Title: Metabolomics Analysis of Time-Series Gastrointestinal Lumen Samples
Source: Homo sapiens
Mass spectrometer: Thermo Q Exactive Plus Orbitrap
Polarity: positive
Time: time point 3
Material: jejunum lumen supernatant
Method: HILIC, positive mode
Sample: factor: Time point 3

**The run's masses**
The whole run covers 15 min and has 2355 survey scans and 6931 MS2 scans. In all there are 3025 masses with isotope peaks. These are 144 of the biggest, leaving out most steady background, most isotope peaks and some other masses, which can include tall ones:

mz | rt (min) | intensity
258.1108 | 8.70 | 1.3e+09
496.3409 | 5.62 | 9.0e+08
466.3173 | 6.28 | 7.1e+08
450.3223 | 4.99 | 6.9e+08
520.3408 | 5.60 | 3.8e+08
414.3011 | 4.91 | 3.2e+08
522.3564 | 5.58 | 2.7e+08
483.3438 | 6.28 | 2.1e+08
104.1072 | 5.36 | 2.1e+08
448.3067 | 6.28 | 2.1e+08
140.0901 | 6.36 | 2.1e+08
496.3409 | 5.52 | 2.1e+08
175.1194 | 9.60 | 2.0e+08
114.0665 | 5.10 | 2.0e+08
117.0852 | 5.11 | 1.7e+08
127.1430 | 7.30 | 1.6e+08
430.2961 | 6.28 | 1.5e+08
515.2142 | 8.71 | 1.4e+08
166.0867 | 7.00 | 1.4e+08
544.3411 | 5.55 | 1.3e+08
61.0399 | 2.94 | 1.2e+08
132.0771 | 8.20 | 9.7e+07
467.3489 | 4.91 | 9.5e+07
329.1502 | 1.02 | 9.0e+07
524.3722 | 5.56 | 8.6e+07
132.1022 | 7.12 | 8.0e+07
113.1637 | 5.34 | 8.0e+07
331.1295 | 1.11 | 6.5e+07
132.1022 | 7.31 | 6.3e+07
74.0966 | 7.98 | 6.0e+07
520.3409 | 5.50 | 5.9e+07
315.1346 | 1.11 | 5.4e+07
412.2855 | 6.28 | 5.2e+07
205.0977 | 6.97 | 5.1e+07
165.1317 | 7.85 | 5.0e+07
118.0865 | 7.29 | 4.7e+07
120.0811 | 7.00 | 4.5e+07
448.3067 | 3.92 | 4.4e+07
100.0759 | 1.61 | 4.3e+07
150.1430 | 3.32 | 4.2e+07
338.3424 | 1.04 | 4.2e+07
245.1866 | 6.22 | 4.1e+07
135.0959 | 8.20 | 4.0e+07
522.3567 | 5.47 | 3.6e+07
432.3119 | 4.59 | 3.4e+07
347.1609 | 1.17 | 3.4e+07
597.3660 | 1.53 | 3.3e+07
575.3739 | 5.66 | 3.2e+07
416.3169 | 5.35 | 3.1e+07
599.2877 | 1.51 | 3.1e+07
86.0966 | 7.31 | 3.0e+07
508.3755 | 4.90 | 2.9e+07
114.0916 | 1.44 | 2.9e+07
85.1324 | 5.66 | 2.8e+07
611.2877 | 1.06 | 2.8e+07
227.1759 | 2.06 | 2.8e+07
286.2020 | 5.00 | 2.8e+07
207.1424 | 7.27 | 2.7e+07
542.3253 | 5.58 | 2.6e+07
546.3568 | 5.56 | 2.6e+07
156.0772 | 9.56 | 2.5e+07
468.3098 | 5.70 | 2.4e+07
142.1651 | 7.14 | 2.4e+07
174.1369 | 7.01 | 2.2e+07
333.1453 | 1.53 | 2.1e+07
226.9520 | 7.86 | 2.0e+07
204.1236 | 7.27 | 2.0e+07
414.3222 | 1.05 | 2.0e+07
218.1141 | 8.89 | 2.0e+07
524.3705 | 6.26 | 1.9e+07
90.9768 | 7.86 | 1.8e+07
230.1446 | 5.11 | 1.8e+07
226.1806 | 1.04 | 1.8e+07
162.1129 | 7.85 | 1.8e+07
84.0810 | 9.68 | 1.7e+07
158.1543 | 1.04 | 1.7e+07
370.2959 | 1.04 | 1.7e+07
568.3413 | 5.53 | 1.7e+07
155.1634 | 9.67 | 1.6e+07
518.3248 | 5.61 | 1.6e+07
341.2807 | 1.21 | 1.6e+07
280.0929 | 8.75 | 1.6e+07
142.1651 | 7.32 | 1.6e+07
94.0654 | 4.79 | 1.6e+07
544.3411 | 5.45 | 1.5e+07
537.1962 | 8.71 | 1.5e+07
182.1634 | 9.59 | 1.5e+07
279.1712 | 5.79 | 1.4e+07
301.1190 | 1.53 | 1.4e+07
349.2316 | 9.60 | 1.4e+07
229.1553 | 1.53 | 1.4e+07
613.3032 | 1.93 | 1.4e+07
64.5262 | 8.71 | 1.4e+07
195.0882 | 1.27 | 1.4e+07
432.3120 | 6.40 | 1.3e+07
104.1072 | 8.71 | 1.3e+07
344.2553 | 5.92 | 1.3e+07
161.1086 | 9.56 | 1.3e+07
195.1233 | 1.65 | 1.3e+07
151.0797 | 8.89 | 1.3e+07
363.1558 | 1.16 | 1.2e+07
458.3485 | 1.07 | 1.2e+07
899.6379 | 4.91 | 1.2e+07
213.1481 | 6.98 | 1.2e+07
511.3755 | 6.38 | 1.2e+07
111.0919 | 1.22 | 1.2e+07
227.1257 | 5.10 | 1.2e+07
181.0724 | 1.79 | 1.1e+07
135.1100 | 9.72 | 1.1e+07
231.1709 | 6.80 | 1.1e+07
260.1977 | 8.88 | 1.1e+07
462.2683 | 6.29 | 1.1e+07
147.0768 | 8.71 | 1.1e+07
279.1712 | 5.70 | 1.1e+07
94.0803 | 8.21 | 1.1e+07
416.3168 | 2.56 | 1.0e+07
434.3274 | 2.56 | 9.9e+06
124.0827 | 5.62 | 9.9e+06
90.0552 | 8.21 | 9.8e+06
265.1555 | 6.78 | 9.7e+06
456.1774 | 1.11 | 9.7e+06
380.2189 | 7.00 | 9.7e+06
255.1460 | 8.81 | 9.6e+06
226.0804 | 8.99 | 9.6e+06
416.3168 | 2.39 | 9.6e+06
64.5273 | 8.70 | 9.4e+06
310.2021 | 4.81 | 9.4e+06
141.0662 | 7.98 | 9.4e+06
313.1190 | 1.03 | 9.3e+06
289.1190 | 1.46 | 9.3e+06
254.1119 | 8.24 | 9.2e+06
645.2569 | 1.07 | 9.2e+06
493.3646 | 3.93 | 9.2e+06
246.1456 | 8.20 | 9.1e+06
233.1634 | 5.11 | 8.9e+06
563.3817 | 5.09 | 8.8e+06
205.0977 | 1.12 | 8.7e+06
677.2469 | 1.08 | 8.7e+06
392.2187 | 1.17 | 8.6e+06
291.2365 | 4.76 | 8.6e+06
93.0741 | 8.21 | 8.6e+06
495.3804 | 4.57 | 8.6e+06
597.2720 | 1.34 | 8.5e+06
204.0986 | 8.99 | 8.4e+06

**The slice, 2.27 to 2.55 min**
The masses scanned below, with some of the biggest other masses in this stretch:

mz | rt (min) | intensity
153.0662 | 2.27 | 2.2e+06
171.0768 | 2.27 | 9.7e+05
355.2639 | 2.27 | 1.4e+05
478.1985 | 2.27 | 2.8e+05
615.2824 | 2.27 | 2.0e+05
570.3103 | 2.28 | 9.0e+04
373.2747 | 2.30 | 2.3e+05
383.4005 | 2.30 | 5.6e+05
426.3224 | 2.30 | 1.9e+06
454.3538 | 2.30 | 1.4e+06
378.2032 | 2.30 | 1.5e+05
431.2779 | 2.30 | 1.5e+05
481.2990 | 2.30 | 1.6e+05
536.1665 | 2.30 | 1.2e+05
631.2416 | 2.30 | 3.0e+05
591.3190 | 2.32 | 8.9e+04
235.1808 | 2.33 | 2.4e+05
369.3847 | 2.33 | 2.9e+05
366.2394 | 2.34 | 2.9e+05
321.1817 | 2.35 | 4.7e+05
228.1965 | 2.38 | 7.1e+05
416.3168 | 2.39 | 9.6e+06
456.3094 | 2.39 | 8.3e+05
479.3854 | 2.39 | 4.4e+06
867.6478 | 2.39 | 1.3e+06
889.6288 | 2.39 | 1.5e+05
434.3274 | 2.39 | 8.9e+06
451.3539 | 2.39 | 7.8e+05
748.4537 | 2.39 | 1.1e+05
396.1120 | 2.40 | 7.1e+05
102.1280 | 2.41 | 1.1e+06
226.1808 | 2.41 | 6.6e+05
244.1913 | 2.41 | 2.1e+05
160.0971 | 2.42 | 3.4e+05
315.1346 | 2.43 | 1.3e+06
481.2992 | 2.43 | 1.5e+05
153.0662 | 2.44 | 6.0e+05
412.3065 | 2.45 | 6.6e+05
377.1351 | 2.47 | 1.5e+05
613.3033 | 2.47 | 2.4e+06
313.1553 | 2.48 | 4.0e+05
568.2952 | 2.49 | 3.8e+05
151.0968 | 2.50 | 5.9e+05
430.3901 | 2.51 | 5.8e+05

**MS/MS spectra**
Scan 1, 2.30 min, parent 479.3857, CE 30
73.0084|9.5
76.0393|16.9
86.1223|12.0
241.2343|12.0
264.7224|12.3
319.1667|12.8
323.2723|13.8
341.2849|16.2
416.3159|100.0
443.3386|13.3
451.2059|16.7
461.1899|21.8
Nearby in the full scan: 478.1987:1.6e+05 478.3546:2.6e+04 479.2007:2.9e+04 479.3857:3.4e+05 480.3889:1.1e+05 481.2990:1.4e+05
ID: Tentative composition C28H51N2O4+. A better scan would help confirm this.

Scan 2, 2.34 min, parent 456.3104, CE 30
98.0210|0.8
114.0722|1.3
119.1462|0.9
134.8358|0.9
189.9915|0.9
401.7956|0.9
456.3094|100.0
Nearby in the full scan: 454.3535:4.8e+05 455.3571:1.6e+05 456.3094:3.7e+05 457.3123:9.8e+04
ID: The ion is C26H43NNaO4+. This ion alone may not settle the call.

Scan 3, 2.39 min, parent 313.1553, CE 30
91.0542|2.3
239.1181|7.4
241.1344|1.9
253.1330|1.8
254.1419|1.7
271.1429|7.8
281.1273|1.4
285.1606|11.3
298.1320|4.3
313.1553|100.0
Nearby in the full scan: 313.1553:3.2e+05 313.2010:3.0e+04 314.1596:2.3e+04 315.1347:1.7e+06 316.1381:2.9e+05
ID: The ion is C18H21N2O3+.
Fragment ions:
  91.0542: C7H7+
  239.1181: C15H15N2O+
  241.1344: C15H17N2O+
  254.1419: C16H18N2O+•
  285.1606: C17H21N2O2+
  298.1320: C17H18N2O3+•
  313.1553: C18H21N2O3+ precursor

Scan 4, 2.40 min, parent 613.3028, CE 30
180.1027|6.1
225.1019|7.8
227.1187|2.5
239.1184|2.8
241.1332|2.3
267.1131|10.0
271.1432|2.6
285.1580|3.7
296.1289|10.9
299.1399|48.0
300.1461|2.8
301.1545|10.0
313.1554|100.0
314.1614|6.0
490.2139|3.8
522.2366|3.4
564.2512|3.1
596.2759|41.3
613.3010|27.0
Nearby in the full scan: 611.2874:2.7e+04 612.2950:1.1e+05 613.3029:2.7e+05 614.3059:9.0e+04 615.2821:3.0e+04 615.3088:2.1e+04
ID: C35H41N4O6+; most likely C35H40N4O6 as [M+H]+. No structure assigned. Class: Tetrapyrroles and derivatives.
Chance of each structure for C35H40N4O6 [M+H]+:
  C=CC1=C(C)C(=Cc2[nH]c(CC3N=C(C=C4NC(=O)C(C)=C4C=C)C(C)=C3CCC(=O)OC)c(CCC(=O)OC)c2C)NC1=O (in silico) (0.13)
  none of these (0.87)
Fragment ions:
  180.1027: C10H14NO2+
  225.1019: C14H13N2O+
  267.1131: C16H15N2O2+
  296.1289: C18H18NO3+
  299.1399: C17H19N2O3+
  301.1545: C17H21N2O3+
  313.1554: C18H21N2O3+
  596.2759: C35H38N3O6+
  613.3010: C35H41N4O6+ precursor

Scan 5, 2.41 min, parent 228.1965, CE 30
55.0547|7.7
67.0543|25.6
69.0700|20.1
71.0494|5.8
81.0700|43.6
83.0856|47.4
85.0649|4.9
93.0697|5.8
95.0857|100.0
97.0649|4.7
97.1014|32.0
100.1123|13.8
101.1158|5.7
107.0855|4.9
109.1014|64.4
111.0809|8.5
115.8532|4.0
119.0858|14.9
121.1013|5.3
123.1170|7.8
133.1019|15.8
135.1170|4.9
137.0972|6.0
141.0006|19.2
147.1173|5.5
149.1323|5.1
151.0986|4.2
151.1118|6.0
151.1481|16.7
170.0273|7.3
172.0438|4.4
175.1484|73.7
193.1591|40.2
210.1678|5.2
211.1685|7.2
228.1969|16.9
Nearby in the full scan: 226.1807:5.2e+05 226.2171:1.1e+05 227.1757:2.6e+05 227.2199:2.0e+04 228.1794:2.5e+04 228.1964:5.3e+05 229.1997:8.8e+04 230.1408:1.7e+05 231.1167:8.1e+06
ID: The ion is C13H26NO2+. Class: Fatty Acyls.
Fragment ions:
  55.0547: C4H7+
  67.0543: C5H7+
  69.0700: C5H9+
  71.0494: C4H7O+
  81.0700: C6H9+
  83.0856: C6H11+
  85.0649: C5H9O+
  93.0697: C7H9+
  95.0857: C7H11+
  97.0649: C6H9O+
  97.1014: C7H13+
  100.1123: C6H14N+
  107.0855: C8H11+
  109.1014: C8H13+
  111.0809: C7H11O+
  119.0858: C9H11+
  121.1013: C9H13+
  123.1170: C9H15+
  133.1019: C10H13+
  135.1170: C10H15+
  147.1173: C11H15+
  149.1323: C11H17+
  151.1118: C10H15O+
  151.1481: C11H19+
  175.1484: C13H19+
  193.1591: C13H21O+
  228.1969: C13H26NO2+ precursor

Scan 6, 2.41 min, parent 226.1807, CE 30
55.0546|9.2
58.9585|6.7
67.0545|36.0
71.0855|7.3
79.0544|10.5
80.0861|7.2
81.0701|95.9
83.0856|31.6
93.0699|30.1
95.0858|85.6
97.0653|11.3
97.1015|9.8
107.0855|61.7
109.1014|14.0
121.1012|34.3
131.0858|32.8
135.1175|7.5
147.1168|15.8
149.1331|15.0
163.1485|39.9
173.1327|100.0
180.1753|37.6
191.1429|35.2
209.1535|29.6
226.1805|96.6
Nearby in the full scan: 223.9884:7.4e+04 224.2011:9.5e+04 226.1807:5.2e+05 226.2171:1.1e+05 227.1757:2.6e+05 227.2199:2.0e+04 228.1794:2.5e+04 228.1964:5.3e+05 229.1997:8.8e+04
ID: The ion is C13H24NO2+.
Fragment ions:
  55.0546: C4H7+
  67.0545: C5H7+
  71.0855: C5H11+
  79.0544: C6H7+
  81.0701: C6H9+
  83.0856: C6H11+
  93.0699: C7H9+
  95.0858: C7H11+
  97.0653: C6H9O+
  97.1015: C7H13+
  107.0855: C8H11+
  109.1014: C8H13+
  121.1012: C9H13+
  131.0858: C10H11+
  135.1175: C10H15+
  147.1168: C11H15+
  149.1331: C11H17+
  163.1485: C12H19+
  173.1327: C13H17+
  180.1753: C12H22N+
  191.1429: C13H19O+
  209.1535: C13H21O2+
  226.1805: C13H24NO2+ precursor

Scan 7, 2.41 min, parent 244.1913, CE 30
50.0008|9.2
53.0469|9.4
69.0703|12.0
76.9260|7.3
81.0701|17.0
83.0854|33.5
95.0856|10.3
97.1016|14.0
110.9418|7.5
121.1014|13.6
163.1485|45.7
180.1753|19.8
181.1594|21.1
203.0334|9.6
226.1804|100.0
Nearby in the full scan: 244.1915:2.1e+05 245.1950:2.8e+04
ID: C13H26NO3+; most likely C13H25NO3 as [M+H]+. No structure assigned. Class: Fatty Acyls.
Chance of each structure for C13H25NO3 [M+H]+:
  12-formamidododecanoic acid, O=CNCCCCCCCCCCCC(=O)O (0.16)
  N-Undecanoylglycine, CCCCCCCCCCC(=O)NCC(=O)O (0.09)
  13-amino-13-oxotridecanoic acid, NC(=O)CCCCCCCCCCCC(=O)O (in silico) (0.03)
  none of these (0.72)
Fragment ions:
  69.0703: C5H9+
  81.0701: C6H9+
  83.0854: C6H11+
  95.0856: C7H11+
  97.1016: C7H13+
  121.1014: C9H13+
  163.1485: C12H19+
  180.1753: C12H22N+
  181.1594: C12H21O+
  226.1804: C13H24NO2+

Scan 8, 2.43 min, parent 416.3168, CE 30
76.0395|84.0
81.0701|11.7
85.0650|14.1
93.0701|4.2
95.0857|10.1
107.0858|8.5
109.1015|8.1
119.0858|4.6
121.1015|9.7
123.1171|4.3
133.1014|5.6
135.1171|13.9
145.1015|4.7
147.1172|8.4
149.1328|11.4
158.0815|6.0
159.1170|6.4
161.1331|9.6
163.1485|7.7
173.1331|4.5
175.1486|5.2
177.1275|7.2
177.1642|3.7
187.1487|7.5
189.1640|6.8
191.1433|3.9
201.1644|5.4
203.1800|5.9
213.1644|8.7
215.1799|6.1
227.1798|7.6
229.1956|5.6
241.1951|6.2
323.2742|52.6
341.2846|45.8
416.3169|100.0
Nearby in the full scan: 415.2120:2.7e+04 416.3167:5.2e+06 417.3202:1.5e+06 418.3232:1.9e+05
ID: The ion is C26H42NO3+. Class: Steroids and steroid derivatives. Possibly formed in the source.
Fragment ions:
  76.0395: C2H6NO2+
  81.0701: C6H9+
  85.0650: C5H9O+
  93.0701: C7H9+
  95.0857: C7H11+
  107.0858: C8H11+
  109.1015: C8H13+
  119.0858: C9H11+
  121.1015: C9H13+
  123.1171: C9H15+
  133.1014: C10H13+
  135.1171: C10H15+
  145.1015: C11H13+
  147.1172: C11H15+
  149.1328: C11H17+
  158.0815: C7H12NO3+
  159.1170: C12H15+
  161.1331: C12H17+
  163.1485: C12H19+
  173.1331: C13H17+
  175.1486: C13H19+
  177.1275: C12H17O+
  177.1642: C13H21+
  187.1487: C14H19+
  189.1640: C14H21+
  191.1433: C13H19O+
  201.1644: C15H21+
  203.1800: C15H23+
  213.1644: C16H21+
  215.1799: C16H23+
  227.1798: C17H23+
  229.1956: C17H25+
  241.1951: C18H25+
  323.2742: C24H35+
  341.2846: C24H37O+
  416.3169: C26H42NO3+ precursor

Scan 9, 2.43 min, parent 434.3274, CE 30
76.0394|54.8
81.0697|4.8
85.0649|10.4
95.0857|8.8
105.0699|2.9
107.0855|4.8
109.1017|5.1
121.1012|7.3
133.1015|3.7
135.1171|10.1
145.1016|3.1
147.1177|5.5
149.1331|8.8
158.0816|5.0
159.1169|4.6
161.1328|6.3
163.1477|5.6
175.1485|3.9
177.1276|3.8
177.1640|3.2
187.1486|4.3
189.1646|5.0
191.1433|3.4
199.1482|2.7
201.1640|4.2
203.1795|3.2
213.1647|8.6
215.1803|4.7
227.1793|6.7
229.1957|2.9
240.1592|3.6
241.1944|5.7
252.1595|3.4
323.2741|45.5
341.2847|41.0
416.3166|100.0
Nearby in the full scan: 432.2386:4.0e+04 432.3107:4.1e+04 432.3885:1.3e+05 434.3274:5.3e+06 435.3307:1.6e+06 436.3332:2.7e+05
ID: Elutes with scan 2, and together they fit one molecule, C26H43NO4, as [M+Na]+ there and [M+H]+ here. Neutral formula C26H43NO4 ([M+H]+); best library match Glycolithocholic acid, SMILES CC(CCC(=O)NCC(=O)O)C1CCC2C3CCC4CC(O)CCC4(C)C3CCC12C.
Fragment ions:
  76.0394: C2H6NO2+
  81.0697: C6H9+
  85.0649: C5H9O+
  95.0857: C7H11+
  105.0699: C8H9+
  107.0855: C8H11+
  109.1017: C8H13+
  121.1012: C9H13+
  133.1015: C10H13+
  135.1171: C10H15+
  145.1016: C11H13+
  147.1177: C11H15+
  149.1331: C11H17+
  158.0816: C7H12NO3+ (piece *C(C)CCC(=O)NCC(=O)O)
  159.1169: C12H15+
  161.1328: C12H17+
  163.1477: C12H19+
  175.1485: C13H19+
  187.1486: C14H19+
  189.1646: C14H21+
  201.1640: C15H21+
  203.1795: C15H23+
  213.1647: C16H21+
  215.1803: C16H23+
  227.1793: C17H23+
  252.1595: C14H22NO3+
  323.2741: C24H35+
  341.2847: C24H37O+
  416.3166: C26H42NO3+

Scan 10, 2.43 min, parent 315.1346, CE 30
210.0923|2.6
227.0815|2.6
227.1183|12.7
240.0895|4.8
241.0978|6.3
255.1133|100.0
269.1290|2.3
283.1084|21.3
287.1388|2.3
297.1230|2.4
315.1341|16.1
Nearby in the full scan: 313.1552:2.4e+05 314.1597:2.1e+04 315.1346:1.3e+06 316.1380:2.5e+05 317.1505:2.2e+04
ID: The ion is C17H19N2O4+.
Fragment ions:
  227.1183: C14H15N2O+
  241.0978: C14H13N2O2+
  255.1133: C15H15N2O2+
  283.1084: C16H15N2O3+
  315.1341: C17H19N2O4+ precursor

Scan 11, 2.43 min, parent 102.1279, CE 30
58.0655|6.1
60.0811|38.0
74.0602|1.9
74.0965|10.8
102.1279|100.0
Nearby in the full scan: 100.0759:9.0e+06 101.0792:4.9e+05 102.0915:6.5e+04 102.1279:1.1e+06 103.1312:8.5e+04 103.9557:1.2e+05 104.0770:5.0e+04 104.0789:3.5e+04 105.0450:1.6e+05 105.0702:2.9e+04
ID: The ion is C6H16N+. Class: Organonitrogen compounds.
Fragment ions:
  58.0655: C3H8N+
  60.0811: C3H10N+
  74.0965: C4H12N+
  102.1279: C6H16N+ precursor

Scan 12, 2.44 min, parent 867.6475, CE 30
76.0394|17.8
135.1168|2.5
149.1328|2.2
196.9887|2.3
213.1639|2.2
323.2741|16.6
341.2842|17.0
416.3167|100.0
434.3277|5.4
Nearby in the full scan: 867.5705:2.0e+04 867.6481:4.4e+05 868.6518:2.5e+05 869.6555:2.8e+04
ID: Elutes with scan 9, and the two masses fit one molecule, C26H43NO4, as [M+H]+ there and [2M+H]+ here. That would make the ion C52H87N2O8+.
Fragment ions:
  76.0394: C2H6NO2+
  323.2741: C24H35+
  341.2842: C24H37O+
  416.3167: C26H42NO3+
  434.3277: C26H44NO4+

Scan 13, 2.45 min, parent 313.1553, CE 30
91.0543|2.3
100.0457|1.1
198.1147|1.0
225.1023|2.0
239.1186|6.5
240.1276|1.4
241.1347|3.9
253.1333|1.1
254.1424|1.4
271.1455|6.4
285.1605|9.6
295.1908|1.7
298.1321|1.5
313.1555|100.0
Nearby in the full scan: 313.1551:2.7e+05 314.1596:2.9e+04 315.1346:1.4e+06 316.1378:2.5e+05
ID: The ion is C18H21N2O3+.
Fragment ions:
  91.0543: C7H7+
  198.1147: C13H14N2+•
  225.1023: C14H13N2O+
  239.1186: C15H15N2O+
  241.1347: C15H17N2O+
  253.1333: C16H17N2O+
  254.1424: C16H18N2O+•
  271.1455: C16H19N2O2+
  285.1605: C17H21N2O2+
  298.1321: C17H18N2O3+•
  313.1555: C18H21N2O3+ precursor

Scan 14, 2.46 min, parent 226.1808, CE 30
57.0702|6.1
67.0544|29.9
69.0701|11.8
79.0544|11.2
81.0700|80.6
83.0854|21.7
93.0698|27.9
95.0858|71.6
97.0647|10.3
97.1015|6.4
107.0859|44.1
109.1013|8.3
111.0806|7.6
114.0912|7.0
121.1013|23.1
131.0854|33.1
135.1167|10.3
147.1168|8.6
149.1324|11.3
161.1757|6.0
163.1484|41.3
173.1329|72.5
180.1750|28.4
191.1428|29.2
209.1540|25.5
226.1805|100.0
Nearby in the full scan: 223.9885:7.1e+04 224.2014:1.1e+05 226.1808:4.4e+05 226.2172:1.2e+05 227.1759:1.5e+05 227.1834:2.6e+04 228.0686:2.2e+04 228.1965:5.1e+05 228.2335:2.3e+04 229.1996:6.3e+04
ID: The ion is C13H24NO2+.
Fragment ions:
  57.0702: C4H9+
  67.0544: C5H7+
  69.0701: C5H9+
  79.0544: C6H7+
  81.0700: C6H9+
  83.0854: C6H11+
  93.0698: C7H9+
  95.0858: C7H11+
  97.0647: C6H9O+
  97.1015: C7H13+
  107.0859: C8H11+
  109.1013: C8H13+
  111.0806: C7H11O+
  114.0912: C6H12NO+
  121.1013: C9H13+
  131.0854: C10H11+
  135.1167: C10H15+
  147.1168: C11H15+
  149.1324: C11H17+
  163.1484: C12H19+
  173.1329: C13H17+
  180.1750: C12H22N+
  191.1428: C13H19O+
  209.1540: C13H21O2+
  226.1805: C13H24NO2+ precursor

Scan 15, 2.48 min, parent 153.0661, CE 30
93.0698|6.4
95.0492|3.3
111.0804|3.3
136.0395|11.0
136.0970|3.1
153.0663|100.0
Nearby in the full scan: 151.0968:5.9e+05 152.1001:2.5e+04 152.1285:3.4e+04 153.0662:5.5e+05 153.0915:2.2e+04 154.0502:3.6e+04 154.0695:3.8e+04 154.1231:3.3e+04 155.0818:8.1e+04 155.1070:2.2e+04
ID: C7H9N2O2+; most likely C7H8N2O2 as [M+H]+. No structure assigned.
Chance of each structure for C7H8N2O2 [M+H]+:
  N1-Methyl-4-pyridone-3-carboxamide, Cn1ccc(=O)c(C(N)=O)c1 (0.34)
  none of these (0.66)
Fragment ions:
  95.0492: C6H7O+
  136.0395: C7H6NO2+
  153.0663: C7H9N2O2+ precursor

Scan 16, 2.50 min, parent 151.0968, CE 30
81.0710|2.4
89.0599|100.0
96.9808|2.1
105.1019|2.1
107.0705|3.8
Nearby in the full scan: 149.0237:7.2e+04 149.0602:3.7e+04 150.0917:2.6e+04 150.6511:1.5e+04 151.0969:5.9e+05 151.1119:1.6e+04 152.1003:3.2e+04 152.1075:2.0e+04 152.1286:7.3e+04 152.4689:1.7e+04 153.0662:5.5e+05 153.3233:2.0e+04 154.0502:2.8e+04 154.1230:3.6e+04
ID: C6H15O4+; most likely C6H14O4 as [M+H]+. No structure assigned.
Chance of each structure for C6H14O4 [M+H]+:
  Triethylene glycol, OCCOCCOCCO (0.46)
  none of these (0.54)
Fragment ions:
  89.0599: C4H9O2+

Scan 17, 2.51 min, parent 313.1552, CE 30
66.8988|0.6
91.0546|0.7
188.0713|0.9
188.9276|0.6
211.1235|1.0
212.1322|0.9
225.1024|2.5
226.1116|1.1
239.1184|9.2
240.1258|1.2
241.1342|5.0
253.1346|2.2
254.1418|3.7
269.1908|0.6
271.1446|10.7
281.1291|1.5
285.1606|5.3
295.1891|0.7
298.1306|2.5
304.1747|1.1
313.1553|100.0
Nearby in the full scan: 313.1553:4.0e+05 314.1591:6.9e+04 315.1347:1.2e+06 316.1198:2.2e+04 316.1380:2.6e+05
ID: The ion is C18H21N2O3+.
Fragment ions:
  91.0546: C7H7+
  188.0713: C11H10NO2+
  211.1235: C14H15N2+
  225.1024: C14H13N2O+
  226.1116: C14H14N2O+•
  239.1184: C15H15N2O+
  240.1258: C15H16N2O+•
  241.1342: C15H17N2O+
  253.1346: C16H17N2O+
  254.1418: C16H18N2O+•
  271.1446: C16H19N2O2+
  281.1291: C17H17N2O2+
  285.1606: C17H21N2O2+
  313.1553: C18H21N2O3+ precursor

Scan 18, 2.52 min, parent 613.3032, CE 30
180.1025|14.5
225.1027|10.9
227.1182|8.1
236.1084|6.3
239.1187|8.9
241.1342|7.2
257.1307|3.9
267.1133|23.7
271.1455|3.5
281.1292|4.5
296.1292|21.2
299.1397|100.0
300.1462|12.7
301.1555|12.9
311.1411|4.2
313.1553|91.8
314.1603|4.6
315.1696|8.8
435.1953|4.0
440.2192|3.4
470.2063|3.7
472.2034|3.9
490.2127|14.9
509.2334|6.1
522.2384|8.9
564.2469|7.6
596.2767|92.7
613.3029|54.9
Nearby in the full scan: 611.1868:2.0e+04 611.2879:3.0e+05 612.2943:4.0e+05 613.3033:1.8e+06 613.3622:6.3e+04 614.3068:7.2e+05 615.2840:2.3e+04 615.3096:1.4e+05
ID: C35H41N4O6+; most likely C35H40N4O6 as [M+H]+. No structure assigned. Class: Tetrapyrroles and derivatives.
Chance of each structure for C35H40N4O6 [M+H]+:
  C=CC1=C(C)C(=Cc2[nH]c(CC3N=C(C=C4NC(=O)C(C)=C4C=C)C(C)=C3CCC(=O)OC)c(CCC(=O)OC)c2C)NC1=O (in silico) (0.13)
  none of these (0.87)
Fragment ions:
  180.1025: C10H14NO2+
  225.1027: C14H13N2O+
  227.1182: C14H15N2O+
  236.1084: C16H14NO+
  239.1187: C15H15N2O+
  241.1342: C15H17N2O+
  267.1133: C16H15N2O2+
  281.1292: C17H17N2O2+
  296.1292: C18H18NO3+
  299.1397: C17H19N2O3+
  301.1555: C17H21N2O3+
  313.1553: C18H21N2O3+
  596.2767: C35H38N3O6+
  613.3029: C35H41N4O6+ precursor

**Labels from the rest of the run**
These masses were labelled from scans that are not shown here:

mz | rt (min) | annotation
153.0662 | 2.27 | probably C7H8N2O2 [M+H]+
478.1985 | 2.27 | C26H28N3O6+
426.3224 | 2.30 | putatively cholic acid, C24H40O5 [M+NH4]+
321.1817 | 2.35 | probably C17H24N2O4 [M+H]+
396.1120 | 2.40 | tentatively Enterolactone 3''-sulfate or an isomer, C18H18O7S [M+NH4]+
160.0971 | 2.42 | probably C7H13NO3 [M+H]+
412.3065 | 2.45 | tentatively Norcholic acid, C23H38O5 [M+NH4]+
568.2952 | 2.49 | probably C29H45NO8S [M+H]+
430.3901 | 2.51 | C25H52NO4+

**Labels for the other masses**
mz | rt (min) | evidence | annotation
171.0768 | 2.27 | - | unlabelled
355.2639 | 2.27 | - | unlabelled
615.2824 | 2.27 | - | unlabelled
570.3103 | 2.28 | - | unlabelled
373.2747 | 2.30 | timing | probably [M+H-2H2O]+ of the molecule that gives 426.3224 (putatively cholic acid)
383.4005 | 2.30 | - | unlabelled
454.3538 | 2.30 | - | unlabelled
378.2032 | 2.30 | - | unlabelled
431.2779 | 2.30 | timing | probably [M+Na]+ of the molecule that gives 426.3224 (putatively cholic acid)
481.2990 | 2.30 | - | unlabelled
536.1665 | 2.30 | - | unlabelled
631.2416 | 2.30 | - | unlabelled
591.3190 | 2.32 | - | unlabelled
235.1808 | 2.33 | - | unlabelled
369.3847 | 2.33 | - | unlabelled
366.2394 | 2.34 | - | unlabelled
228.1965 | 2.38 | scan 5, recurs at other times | C13H26NO2+ (perhaps background, or a peak's tail)
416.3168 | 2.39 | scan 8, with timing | probably [M+H-H2O]+ of the molecule that gives 434.3274 (putatively Glycolithocholic acid)
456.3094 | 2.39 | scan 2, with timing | probably [M+Na]+ of the molecule that gives 434.3274 (putatively Glycolithocholic acid)
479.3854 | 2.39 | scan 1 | tentatively C28H51N2O4+
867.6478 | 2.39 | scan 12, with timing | probably [2M+H]+ of the molecule that gives 434.3274 (putatively Glycolithocholic acid)
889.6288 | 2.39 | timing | probably [2M+Na]+ of the molecule that gives 434.3274 (putatively Glycolithocholic acid)
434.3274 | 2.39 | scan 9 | putatively Glycolithocholic acid, C26H43NO4 [M+H]+
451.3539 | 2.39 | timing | probably [M+NH4]+ of the molecule that gives 434.3274 (putatively Glycolithocholic acid)
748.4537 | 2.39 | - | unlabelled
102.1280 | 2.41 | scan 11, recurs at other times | C6H16N+ (perhaps background, or a peak's tail)
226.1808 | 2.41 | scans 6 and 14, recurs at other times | C13H24NO2+ (perhaps background, or a peak's tail)
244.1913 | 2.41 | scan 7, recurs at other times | probably C13H25NO3 [M+H]+ (perhaps background, or a peak's tail)
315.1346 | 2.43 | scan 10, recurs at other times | C17H19N2O4+ (perhaps background, or a peak's tail)
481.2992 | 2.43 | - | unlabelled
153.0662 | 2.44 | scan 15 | probably C7H8N2O2 [M+H]+
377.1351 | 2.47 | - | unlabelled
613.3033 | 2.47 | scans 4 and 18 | probably C35H40N4O6 [M+H]+
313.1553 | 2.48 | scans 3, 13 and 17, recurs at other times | C18H21N2O3+ (perhaps background, or a peak's tail)
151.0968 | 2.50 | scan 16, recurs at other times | probably C6H14O4 [M+H]+ (perhaps background, or a peak's tail)

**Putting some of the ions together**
- At 2.30 min, 3 masses probably come from one molecule, putatively cholic acid (C24H40O5): 426.3224 [M+NH4]+, 431.2779 [M+Na]+ and 373.2747 [M+H-2H2O]+.
- At 2.39 min, 6 masses probably come from one molecule, putatively Glycolithocholic acid (C26H43NO4): 434.3274 [M+H]+, 456.3094 [M+Na]+, 451.3539 [M+NH4]+, 416.3168 [M+H-H2O]+, 867.6478 [2M+H]+ and 889.6288 [2M+Na]+.